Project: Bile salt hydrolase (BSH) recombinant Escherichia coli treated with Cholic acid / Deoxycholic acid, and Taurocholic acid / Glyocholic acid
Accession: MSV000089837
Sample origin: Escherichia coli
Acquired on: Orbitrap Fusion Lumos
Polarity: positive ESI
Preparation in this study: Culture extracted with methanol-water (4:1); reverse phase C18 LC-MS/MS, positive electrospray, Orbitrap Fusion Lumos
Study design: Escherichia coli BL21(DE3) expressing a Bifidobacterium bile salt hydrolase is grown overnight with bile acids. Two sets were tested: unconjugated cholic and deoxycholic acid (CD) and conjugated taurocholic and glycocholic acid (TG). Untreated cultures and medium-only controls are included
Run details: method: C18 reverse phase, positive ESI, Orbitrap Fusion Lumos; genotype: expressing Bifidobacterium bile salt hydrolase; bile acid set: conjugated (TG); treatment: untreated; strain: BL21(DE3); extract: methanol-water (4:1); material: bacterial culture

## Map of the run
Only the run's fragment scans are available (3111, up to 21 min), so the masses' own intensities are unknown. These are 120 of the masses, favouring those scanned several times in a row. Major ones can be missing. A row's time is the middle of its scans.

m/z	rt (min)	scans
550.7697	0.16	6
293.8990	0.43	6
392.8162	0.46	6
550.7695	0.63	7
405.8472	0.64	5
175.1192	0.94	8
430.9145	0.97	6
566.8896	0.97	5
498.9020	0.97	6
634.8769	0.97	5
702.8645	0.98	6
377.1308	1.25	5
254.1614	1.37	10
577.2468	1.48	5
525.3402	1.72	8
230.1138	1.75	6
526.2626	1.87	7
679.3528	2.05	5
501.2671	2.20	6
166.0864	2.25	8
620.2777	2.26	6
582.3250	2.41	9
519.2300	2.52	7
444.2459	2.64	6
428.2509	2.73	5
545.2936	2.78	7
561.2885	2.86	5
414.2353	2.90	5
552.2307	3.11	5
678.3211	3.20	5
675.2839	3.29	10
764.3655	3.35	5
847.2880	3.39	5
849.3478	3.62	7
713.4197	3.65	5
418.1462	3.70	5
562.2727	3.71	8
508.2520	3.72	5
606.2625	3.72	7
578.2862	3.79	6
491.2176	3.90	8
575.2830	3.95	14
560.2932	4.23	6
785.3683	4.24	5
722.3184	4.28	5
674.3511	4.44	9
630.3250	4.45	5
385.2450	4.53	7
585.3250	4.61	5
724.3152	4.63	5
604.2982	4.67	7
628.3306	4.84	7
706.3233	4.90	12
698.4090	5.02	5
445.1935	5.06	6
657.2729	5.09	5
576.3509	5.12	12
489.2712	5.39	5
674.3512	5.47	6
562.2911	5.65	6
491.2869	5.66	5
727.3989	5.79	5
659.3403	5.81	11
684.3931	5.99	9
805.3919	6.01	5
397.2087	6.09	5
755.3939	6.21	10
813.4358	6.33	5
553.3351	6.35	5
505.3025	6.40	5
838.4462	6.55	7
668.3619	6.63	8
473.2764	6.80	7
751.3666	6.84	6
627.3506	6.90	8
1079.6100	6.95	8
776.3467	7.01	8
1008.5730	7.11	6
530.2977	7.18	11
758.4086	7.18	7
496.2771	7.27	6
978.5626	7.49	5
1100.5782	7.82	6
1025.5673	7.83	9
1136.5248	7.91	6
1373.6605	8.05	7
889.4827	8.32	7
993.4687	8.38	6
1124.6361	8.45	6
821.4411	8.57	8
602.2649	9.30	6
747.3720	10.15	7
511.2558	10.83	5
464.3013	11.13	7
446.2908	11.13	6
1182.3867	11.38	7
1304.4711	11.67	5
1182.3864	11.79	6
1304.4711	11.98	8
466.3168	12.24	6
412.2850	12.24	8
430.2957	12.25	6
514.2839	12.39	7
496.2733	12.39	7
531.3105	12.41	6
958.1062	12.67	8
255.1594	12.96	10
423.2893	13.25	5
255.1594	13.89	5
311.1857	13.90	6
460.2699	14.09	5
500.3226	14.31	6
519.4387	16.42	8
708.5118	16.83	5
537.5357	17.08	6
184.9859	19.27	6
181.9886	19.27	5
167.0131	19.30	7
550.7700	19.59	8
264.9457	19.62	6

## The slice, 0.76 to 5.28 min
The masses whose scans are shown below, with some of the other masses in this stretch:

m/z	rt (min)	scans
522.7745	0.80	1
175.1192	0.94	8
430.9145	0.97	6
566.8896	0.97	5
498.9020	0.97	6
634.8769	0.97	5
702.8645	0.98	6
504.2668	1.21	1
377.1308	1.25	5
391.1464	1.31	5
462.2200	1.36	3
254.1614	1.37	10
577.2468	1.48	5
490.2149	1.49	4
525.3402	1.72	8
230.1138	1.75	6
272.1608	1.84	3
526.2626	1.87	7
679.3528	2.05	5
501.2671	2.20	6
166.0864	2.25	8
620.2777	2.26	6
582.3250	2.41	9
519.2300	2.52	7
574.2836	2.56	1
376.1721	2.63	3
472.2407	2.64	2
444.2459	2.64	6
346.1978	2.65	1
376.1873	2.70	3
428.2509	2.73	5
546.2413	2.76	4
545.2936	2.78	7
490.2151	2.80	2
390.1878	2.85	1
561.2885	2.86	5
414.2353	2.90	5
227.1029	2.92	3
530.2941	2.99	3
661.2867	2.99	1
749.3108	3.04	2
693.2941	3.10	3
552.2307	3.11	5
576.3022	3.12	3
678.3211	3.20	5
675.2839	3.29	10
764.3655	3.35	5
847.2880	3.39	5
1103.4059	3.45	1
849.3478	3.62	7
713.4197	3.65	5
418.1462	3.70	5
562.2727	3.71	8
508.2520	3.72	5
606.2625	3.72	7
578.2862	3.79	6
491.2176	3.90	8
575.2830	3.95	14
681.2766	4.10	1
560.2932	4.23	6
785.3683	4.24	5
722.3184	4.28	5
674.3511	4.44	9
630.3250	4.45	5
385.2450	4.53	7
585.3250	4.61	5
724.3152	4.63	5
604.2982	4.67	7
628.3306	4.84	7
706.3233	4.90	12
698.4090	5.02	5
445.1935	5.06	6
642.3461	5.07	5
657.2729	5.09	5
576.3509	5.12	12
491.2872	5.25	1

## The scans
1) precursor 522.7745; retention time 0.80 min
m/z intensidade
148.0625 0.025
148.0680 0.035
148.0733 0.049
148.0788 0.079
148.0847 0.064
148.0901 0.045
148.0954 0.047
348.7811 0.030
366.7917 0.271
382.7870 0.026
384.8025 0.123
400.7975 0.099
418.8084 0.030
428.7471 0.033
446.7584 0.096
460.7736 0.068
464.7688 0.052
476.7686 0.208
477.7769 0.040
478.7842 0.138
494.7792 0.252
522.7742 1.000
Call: Likely inorganic or metal-containing ion. Estimated probability 0.80.

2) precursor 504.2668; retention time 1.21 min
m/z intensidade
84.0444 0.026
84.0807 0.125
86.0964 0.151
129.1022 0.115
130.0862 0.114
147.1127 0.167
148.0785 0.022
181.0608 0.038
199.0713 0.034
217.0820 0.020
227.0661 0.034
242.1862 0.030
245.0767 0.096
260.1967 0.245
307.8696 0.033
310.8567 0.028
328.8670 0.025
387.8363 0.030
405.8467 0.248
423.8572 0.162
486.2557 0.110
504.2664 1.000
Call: Peaks explained: 260.1967 C12H26N3O3+, 147.1127 C6H15N2O2+. Likely formula C21H37N5O9 ([M+H]+, ion C21H38N5O9+). Estimated probability 1.00. Likely class: Polypeptides.
Structure candidates for C21H37N5O9 [M+H]+, most likely first: 11% CCC(C)C(NC(=O)C(CC(=O)O)NC(=O)C(N)CCC(=O)O)C(=O)NC(CCCCN)C(=O)O (in silico) | 4% CC(C)CC(NC(=O)C(CC(=O)O)NC(=O)C(N)CCC(=O)O)C(=O)NC(CCCCN)C(=O)O (in silico) | 85% none of these

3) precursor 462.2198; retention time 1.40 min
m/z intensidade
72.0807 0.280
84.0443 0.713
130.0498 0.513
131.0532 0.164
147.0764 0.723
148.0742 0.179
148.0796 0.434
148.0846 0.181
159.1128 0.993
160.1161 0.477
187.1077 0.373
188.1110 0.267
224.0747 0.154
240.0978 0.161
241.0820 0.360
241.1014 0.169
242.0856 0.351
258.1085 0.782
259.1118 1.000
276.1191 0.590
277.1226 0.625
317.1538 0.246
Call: Likely formula C18H31N5O9 ([M+H]+, ion C18H32N5O9+). This scan alone may not settle the call. Estimated probability 0.93.
Structure candidates for C18H31N5O9 [M+H]+, most likely first: 11% CC(C)C(NC(=O)C(N)CO)C(=O)NC(CCC(=O)O)C(=O)NC(CCC(N)=O)C(=O)O (in silico) | 89% none of these

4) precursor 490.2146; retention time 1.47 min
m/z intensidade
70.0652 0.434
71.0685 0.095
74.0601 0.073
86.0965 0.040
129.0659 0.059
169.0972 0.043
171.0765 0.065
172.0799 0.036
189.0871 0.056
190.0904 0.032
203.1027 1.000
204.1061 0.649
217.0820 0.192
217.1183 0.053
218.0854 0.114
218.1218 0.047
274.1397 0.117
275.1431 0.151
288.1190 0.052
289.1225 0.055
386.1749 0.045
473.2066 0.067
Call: Likely formula C19H31N5O10 ([M+H]+, ion C19H32N5O10+). Estimated probability 0.93. Likely class: Polypeptides. This scan alone may not settle the call.

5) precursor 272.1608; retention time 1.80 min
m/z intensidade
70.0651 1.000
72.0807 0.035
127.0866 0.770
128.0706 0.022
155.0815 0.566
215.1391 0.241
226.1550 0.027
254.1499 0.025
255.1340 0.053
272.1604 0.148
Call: [M+H]+ of C12H21N3O4; a weak lead is Gly-Pro-Val, CC(C)C(NC(=O)C1CCCN1C(=O)CN)C(=O)O or something close to it. Estimated probability 0.58. Likely class: Polypeptides.

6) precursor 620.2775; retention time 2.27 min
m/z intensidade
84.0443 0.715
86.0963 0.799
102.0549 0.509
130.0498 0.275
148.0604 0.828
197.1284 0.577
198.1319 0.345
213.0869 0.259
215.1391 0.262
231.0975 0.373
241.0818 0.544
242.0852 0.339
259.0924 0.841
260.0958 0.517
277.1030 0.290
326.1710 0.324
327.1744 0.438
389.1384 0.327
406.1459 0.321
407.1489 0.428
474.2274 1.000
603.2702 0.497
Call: Fragment formulas: 259.0924 C10H15N2O6+, 86.0963 C5H12N+, 84.0443 C4H6NO+. Likely formula C25H41N5O13 ([M+H]+, ion C25H42N5O13+). Estimated probability 0.97. Likely class: Polypeptides.
Structure candidates for C25H41N5O13 [M+H]+, most likely first: 10% CC(C)CC(N)C(=O)NC(C(=O)NC(CCC(=O)O)C(=O)NC(CCC(=O)O)C(=O)NC(CCC(=O)O)C(=O)O)C(C)O (in silico) | 90% none of these

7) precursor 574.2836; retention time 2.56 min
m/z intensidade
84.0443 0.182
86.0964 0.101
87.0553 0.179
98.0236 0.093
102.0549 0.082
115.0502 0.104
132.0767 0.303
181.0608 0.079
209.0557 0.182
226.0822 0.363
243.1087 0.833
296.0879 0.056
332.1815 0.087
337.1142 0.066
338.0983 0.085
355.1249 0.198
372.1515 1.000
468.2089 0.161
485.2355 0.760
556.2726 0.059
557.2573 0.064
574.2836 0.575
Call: Likely formula C23H39N7O10 ([M+H]+, ion C23H40N7O10+). This scan alone may not settle the call. Estimated probability 0.92.

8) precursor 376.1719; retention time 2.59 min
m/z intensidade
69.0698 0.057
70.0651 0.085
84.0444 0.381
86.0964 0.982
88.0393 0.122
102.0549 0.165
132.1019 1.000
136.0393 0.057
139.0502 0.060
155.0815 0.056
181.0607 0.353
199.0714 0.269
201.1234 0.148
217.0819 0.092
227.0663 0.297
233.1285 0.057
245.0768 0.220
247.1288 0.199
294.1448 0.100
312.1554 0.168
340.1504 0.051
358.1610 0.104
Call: [M+H]+ of C15H25N3O8; a weak lead is Glu-Asp-Ile, CCC(C)C(NC(=O)C(CC(=O)O)NC(=O)C(N)CCC(=O)O)C(=O)O or something close to it. Estimated probability 0.52. Likely class: Polypeptides.
Structure candidates for C15H25N3O8 [M+H]+, most likely first: 28% Glu-Asp-Ile, CCC(C)C(NC(=O)C(CC(=O)O)NC(=O)C(N)CCC(=O)O)C(=O)O | 5% Glu-Asp-Leu, CC(C)CC(NC(=O)C(CC(=O)O)NC(=O)C(N)CCC(=O)O)C(=O)O | 67% none of these

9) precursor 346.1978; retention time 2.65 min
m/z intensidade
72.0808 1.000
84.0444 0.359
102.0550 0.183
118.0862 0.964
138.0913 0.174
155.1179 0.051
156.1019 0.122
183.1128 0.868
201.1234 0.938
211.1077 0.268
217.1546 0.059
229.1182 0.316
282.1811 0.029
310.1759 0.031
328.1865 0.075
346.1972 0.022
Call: [M+H]+ of C15H27N3O6; a weak lead is Glu-Val-Val, CC(C)C(NC(=O)C(NC(=O)C(N)CCC(=O)O)C(C)C)C(=O)O or something close to it. Estimated probability 0.59. Likely class: Polypeptides.

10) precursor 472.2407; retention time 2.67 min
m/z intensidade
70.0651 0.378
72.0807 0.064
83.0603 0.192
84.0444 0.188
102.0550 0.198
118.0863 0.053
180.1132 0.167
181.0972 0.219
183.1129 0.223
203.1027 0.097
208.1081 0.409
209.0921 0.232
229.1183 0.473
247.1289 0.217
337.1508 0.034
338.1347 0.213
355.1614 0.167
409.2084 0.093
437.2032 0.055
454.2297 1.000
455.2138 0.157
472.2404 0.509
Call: Assigned ions: 454.2297 C20H32N5O7+, 229.1183 C10H17N2O4+, 208.1081 C10H14N3O2+. Likely formula C20H33N5O8 ([M+H]+, ion C20H34N5O8+). Estimated probability 0.70.
Structure candidates for C20H33N5O8 [M+H]+, most likely first: 13% CC(C)C(NC(=O)C(CCC(=O)O)NC(=O)C1CCCN1C(=O)C(N)CCC(N)=O)C(=O)O (in silico) | 3% CC(C)C(NC(=O)C(CCC(=O)O)NC(=O)C(CCC(N)=O)NC(=O)C1CCCN1)C(=O)O (in silico) | 84% none of these

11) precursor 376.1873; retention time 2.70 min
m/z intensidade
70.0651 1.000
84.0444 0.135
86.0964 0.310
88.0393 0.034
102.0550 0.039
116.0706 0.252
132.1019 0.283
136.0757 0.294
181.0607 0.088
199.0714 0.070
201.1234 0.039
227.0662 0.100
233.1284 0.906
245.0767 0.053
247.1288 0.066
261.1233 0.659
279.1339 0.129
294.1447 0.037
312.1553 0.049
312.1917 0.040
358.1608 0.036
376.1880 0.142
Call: [M+H]+ of C19H25N3O5; a weak lead is Pro-Tyr-Pro, O=C(NC(Cc1ccc(O)cc1)C(=O)N1CCCC1C(=O)O)C1CCCN1 or something close to it. Estimated probability 0.51.
Structure candidates for C19H25N3O5 [M+H]+, most likely first: 12% Pro-Tyr-Pro, O=C(NC(Cc1ccc(O)cc1)C(=O)N1CCCC1C(=O)O)C1CCCN1 | 88% none of these

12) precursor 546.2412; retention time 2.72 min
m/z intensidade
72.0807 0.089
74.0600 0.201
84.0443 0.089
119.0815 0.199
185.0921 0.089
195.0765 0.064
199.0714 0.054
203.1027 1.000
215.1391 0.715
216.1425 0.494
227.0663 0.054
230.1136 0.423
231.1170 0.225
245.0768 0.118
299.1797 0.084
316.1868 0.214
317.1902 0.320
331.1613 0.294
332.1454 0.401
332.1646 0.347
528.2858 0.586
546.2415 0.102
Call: Likely formula C22H35N5O11 ([M+H]+, ion C22H36N5O11+). Estimated probability 0.88. Likely class: Polypeptides. This scan alone may not settle the call.
Structure candidates for C22H35N5O11 [M+H]+, most likely first: 10% CC(C)C(NC(=O)C(CCC(=O)O)NC(=O)C(N)CC(=O)O)C(=O)N1CCCC1C(=O)NC(CO)C(=O)O (in silico) | 90% none of these

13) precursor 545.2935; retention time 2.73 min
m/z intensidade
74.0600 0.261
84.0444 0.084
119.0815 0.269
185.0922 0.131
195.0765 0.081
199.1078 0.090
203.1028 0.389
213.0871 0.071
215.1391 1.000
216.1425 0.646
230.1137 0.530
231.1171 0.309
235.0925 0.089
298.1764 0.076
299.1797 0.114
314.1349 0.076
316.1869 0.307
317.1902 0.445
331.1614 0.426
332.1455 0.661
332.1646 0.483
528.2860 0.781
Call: Likely formula C23H40N6O9 ([M+H]+, ion C23H41N6O9+). Estimated probability 0.78.
Structure candidates for C23H40N6O9 [M+H]+, most likely first: 13% CC(C)C(NC(=O)C1CCCN1C(=O)C(NC(=O)C(CCC(N)=O)NC(=O)C(N)C(C)O)C(C)O)C(=O)O (in silico) | 87% none of these

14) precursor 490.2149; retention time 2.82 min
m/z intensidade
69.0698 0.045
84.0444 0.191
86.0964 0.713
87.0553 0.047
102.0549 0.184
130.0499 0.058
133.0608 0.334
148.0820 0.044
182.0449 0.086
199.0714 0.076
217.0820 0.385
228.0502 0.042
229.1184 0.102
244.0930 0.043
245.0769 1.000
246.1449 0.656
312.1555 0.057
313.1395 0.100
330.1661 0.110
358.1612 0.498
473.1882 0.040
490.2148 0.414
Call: Probably not a sample metabolite as such: magnesium adduct ion, MgC18H34N4O10+. Estimated probability 0.54.

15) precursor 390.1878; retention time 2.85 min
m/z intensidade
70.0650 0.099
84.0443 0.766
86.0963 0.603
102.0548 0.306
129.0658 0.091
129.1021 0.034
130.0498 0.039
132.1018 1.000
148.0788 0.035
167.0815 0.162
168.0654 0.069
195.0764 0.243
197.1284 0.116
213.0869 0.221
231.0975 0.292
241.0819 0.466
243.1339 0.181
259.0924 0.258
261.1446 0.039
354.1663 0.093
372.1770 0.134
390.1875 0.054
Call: Peaks explained: 132.1018 C6H14NO2+, 86.0963 C5H12N+, 84.0443 C4H6NO+. [M+H]+ of C16H27N3O8; a weak lead is Glu-Glu-Leu, CC(C)CC(NC(=O)C(CCC(=O)O)NC(=O)C(N)CCC(=O)O)C(=O)O or something close to it. Estimated probability 0.52. Likely class: Polypeptides.
Structure candidates for C16H27N3O8 [M+H]+, most likely first: 34% Glu-Glu-Leu, CC(C)CC(NC(=O)C(CCC(=O)O)NC(=O)C(N)CCC(=O)O)C(=O)O | 10% Glu-Glu-Ile, CCC(C)C(NC(=O)C(CCC(=O)O)NC(=O)C(N)CCC(=O)O)C(=O)O | 56% none of these

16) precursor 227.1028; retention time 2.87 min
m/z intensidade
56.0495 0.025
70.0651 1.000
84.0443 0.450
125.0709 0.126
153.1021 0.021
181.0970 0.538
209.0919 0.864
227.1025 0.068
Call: Fragment formulas: 209.0919 C10H13N2O3+, 70.0651 C4H8N+. [M+H]+ of C10H14N2O4; a weak lead is Cyclo(Pro-Glu), O=C(O)CCC1NC(=O)C2CCCN2C1=O or something close to it. Estimated probability 0.63. Likely class: Carboxylic acids and derivatives.

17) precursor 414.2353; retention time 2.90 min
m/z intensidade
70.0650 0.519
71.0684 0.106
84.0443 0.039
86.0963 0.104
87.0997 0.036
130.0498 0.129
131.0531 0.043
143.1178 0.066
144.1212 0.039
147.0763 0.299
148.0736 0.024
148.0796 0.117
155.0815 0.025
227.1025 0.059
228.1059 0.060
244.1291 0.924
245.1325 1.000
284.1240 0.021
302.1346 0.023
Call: Likely formula C18H31N5O6 ([M+H]+, ion C18H32N5O6+). Estimated probability 1.00. Likely class: Polypeptides.
Structure candidates for C18H31N5O6 [M+H]+, most likely first: 6% CCC(C)C(NC(=O)CN)C(=O)N1CCCC1C(=O)NC(CCC(N)=O)C(=O)O (in silico) | 4% CC(C)CC(NC(=O)CN)C(=O)N1CCCC1C(=O)NC(CCC(N)=O)C(=O)O (in silico) | 90% none of these

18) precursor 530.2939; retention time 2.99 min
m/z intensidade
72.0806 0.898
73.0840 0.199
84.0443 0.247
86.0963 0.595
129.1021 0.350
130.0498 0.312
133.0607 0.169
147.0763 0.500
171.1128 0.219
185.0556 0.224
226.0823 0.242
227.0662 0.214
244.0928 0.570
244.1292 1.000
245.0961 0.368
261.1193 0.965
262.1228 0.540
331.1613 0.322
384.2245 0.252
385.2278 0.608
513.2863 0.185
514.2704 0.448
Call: Assigned ions: 261.1193 C9H17N4O5+, 244.1292 C10H18N3O4+. [M+H]+ of C22H39N7O8; a weak lead is CCC(C)C(N)C(=O)NCC(=O)NC(C(=O)NC(CC(N)=O)C(=O)NC(CCC(N)=O)C(=O)O)C(C)C or something close to it. Estimated probability 0.51. Likely class: Polypeptides.

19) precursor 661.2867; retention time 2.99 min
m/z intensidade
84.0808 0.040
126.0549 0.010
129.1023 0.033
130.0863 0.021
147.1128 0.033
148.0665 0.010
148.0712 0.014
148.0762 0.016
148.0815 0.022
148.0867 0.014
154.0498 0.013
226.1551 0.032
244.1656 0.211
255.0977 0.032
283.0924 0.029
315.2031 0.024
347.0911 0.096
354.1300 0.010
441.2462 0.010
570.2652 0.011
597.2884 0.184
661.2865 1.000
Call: Likely formula C27H44N6O11S ([M+H]+, ion C27H45N6O11S+). Estimated probability 0.83. Likely class: Polypeptides.

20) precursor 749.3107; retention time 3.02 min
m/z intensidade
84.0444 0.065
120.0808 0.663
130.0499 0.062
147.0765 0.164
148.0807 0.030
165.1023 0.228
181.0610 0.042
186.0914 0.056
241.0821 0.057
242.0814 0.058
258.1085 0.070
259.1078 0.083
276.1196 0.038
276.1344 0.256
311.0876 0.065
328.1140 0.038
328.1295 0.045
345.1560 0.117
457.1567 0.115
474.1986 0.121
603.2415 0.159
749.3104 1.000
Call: Likely formula C32H44N8O13 ([M+H]+, ion C32H45N8O13+). Estimated probability 0.86.
Structure candidates, most likely first: 16% C=C(NC(=O)C(CCC(N)=O)NC(=O)C(N)Cc1ccccc1)C(=O)NC(CCC(=O)O)C(=O)NC(CCC(=O)O)C(=O)NC(CCC(N)=O)C(=O)O as [M+H]+ (in silico) | 10% NC(=O)CCC(NC(=O)C(CCC(=O)O)NC(=O)C(CCC(=O)O)NC(=O)C(CO)NC(=O)C(CCC(N)=O)NC(=O)C(N)Cc1ccccc1)C(=O)O as [M+H-H2O]+ | 74% none of these

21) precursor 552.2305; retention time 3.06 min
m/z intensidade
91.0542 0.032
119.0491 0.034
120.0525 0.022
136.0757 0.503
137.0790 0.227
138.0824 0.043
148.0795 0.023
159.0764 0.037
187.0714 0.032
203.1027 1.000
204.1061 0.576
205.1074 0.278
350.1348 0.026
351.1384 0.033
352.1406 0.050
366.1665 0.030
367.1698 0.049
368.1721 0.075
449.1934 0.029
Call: Peaks explained: 368.1721 C19H22N5O3+, 203.1027 C8H15N2O4+, 136.0757 C8H10NO+. [M+H]+ of C24H33N5O10; a weak lead is CC(NC(=O)C(N)CC(=O)O)C(=O)NC(Cc1ccc(O)cc1)C(=O)N1CCCC1C(=O)NC(CO)C(=O)O or something close to it. Estimated probability 0.52. Likely class: Polypeptides.
Structure candidates for C24H33N5O10 [M+H]+, most likely first: 35% CC(NC(=O)C(N)CC(=O)O)C(=O)NC(Cc1ccc(O)cc1)C(=O)N1CCCC1C(=O)NC(CO)C(=O)O | 65% none of these

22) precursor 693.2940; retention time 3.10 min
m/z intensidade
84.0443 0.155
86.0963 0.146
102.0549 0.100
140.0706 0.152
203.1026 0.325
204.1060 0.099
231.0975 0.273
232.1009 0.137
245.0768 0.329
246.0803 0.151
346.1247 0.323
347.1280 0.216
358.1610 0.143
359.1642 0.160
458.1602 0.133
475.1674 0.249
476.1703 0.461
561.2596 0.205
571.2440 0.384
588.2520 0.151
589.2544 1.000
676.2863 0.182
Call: Likely formula C27H44N6O15 ([M+H]+, ion C27H45N6O15+). This scan alone may not settle the call. Estimated probability 0.92.

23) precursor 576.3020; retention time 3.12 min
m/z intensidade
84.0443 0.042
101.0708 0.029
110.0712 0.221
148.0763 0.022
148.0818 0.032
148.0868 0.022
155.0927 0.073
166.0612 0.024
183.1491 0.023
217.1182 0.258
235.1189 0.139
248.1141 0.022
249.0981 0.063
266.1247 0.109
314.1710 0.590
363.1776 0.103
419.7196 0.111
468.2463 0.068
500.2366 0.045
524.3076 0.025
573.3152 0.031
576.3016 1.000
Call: By mass alone: 155.0927 C6H11N4O+, 110.0712 C5H8N3+, 84.0443 C4H6NO+. Often a marker: 110.0712 (histidine immonium); isomers are possible.

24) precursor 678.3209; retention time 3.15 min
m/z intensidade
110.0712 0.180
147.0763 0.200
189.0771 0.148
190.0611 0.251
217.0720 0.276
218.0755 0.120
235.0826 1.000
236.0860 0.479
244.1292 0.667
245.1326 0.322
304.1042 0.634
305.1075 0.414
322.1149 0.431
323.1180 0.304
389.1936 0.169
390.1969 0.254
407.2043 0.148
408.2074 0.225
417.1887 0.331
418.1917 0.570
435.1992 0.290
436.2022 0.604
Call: Likely formula C29H43N9O10 ([M+H]+, ion C29H44N9O10+). Estimated probability 0.75.

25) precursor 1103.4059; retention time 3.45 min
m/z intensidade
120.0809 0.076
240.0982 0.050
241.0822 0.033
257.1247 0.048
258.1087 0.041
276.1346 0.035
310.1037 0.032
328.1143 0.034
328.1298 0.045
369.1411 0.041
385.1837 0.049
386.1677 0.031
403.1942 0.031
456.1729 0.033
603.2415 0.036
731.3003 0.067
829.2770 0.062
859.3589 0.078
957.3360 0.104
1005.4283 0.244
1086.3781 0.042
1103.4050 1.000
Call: Mass differences fit NH3 to 1086.3781, H3PO4 to 1005.4283. By mass alone: 120.0809 C8H10N+. Often a marker: 120.0809 (phenylalanine immonium); isomers are possible.

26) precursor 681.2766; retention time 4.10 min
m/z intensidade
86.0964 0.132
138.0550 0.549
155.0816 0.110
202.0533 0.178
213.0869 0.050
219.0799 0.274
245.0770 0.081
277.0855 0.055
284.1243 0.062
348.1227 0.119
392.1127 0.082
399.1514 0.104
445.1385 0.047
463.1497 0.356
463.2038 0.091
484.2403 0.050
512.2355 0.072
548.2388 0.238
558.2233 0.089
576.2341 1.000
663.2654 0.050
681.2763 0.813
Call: Candidate ion formulas, none certain: C34H41N4O11+ 0.14. By mass alone: 155.0816 C7H11N2O2+, 138.0550 C7H8NO2+, 86.0964 C5H12N+.

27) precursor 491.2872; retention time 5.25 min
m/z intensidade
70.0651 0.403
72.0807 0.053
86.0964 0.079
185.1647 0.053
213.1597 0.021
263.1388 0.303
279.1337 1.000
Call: Tentative composition C25H39N4O6+. Estimated probability 0.61.

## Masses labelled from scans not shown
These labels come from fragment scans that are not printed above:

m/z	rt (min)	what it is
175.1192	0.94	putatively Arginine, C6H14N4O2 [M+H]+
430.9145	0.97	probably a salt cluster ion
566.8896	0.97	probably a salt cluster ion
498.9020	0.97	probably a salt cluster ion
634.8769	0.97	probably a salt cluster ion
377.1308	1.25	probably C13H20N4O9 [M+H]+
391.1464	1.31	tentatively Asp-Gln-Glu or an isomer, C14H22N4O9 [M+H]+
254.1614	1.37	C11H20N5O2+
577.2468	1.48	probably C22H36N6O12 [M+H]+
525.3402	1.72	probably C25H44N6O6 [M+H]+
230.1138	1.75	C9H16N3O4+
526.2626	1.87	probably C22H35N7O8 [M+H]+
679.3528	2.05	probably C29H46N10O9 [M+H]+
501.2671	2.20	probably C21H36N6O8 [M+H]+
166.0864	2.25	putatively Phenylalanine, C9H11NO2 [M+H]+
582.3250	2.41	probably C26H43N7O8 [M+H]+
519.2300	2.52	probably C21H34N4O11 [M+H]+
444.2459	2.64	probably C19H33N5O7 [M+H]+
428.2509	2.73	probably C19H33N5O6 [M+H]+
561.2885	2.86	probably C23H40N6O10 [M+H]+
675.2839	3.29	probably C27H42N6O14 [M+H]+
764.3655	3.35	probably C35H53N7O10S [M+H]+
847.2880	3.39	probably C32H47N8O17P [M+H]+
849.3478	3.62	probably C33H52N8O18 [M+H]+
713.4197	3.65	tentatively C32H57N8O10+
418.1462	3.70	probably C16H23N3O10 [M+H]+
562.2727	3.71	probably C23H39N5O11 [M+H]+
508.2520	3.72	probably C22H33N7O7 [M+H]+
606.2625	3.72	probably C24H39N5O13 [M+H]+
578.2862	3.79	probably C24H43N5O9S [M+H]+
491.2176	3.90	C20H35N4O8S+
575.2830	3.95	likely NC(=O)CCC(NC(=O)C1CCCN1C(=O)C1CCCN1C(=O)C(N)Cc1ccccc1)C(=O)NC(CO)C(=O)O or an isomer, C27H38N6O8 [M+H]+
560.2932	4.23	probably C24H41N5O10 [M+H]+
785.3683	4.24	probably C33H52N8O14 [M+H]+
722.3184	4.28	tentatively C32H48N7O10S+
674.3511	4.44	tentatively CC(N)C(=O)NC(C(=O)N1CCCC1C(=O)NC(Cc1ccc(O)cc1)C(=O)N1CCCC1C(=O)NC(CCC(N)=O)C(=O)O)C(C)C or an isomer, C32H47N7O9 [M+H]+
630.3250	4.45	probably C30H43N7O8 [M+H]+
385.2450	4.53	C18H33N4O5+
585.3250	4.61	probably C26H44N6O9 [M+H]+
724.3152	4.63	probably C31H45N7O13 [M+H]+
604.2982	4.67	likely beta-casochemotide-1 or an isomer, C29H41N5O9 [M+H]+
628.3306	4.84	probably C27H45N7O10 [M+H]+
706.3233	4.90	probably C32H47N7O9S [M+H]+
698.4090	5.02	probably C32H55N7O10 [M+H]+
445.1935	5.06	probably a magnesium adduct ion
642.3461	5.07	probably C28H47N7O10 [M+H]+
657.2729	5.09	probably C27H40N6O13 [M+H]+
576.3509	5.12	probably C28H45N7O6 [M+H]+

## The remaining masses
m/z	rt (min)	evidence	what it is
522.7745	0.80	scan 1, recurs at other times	probably an inorganic or metal-containing ion (perhaps background, or a peak's tail)
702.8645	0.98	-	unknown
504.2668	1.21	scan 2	probably C21H37N5O9 [M+H]+
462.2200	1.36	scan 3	probably C18H31N5O9 [M+H]+
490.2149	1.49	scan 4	probably C19H31N5O10 [M+H]+
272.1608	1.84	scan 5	tentatively Gly-Pro-Val or an isomer, C12H21N3O4 [M+H]+
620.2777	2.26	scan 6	probably C25H41N5O13 [M+H]+
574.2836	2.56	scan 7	probably C23H39N7O10 [M+H]+
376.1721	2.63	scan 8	tentatively Glu-Asp-Ile or an isomer, C15H25N3O8 [M+H]+
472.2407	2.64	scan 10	probably C20H33N5O8 [M+H]+
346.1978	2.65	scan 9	tentatively Glu-Val-Val or an isomer, C15H27N3O6 [M+H]+
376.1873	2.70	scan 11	tentatively Pro-Tyr-Pro or an isomer, C19H25N3O5 [M+H]+
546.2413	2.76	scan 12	probably C22H35N5O11 [M+H]+
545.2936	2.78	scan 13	probably C23H40N6O9 [M+H]+
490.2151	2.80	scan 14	probably a magnesium adduct ion
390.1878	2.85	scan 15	tentatively Glu-Glu-Leu or an isomer, C16H27N3O8 [M+H]+
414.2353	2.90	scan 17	probably C18H31N5O6 [M+H]+
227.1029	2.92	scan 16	tentatively Cyclo(Pro-Glu) or an isomer, C10H14N2O4 [M+H]+
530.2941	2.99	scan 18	tentatively CCC(C)C(N)C(=O)NCC(=O)NC(C(=O)NC(CC(N)=O)C(=O)NC(CCC(N)=O)C(=O)O)C(C)C or an isomer, C22H39N7O8 [M+H]+
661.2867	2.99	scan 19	probably C27H44N6O11S [M+H]+
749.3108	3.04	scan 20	probably C32H44N8O13 [M+H]+
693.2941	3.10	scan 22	probably C27H44N6O15 [M+H]+
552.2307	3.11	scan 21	tentatively CC(NC(=O)C(N)CC(=O)O)C(=O)NC(Cc1ccc(O)cc1)C(=O)N1CCCC1C(=O)NC(CO)C(=O)O or an isomer, C24H33N5O10 [M+H]+
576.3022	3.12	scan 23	unknown
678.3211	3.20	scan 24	probably C29H43N9O10 [M+H]+
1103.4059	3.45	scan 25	unknown
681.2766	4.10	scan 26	unknown
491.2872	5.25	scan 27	tentatively C25H39N4O6+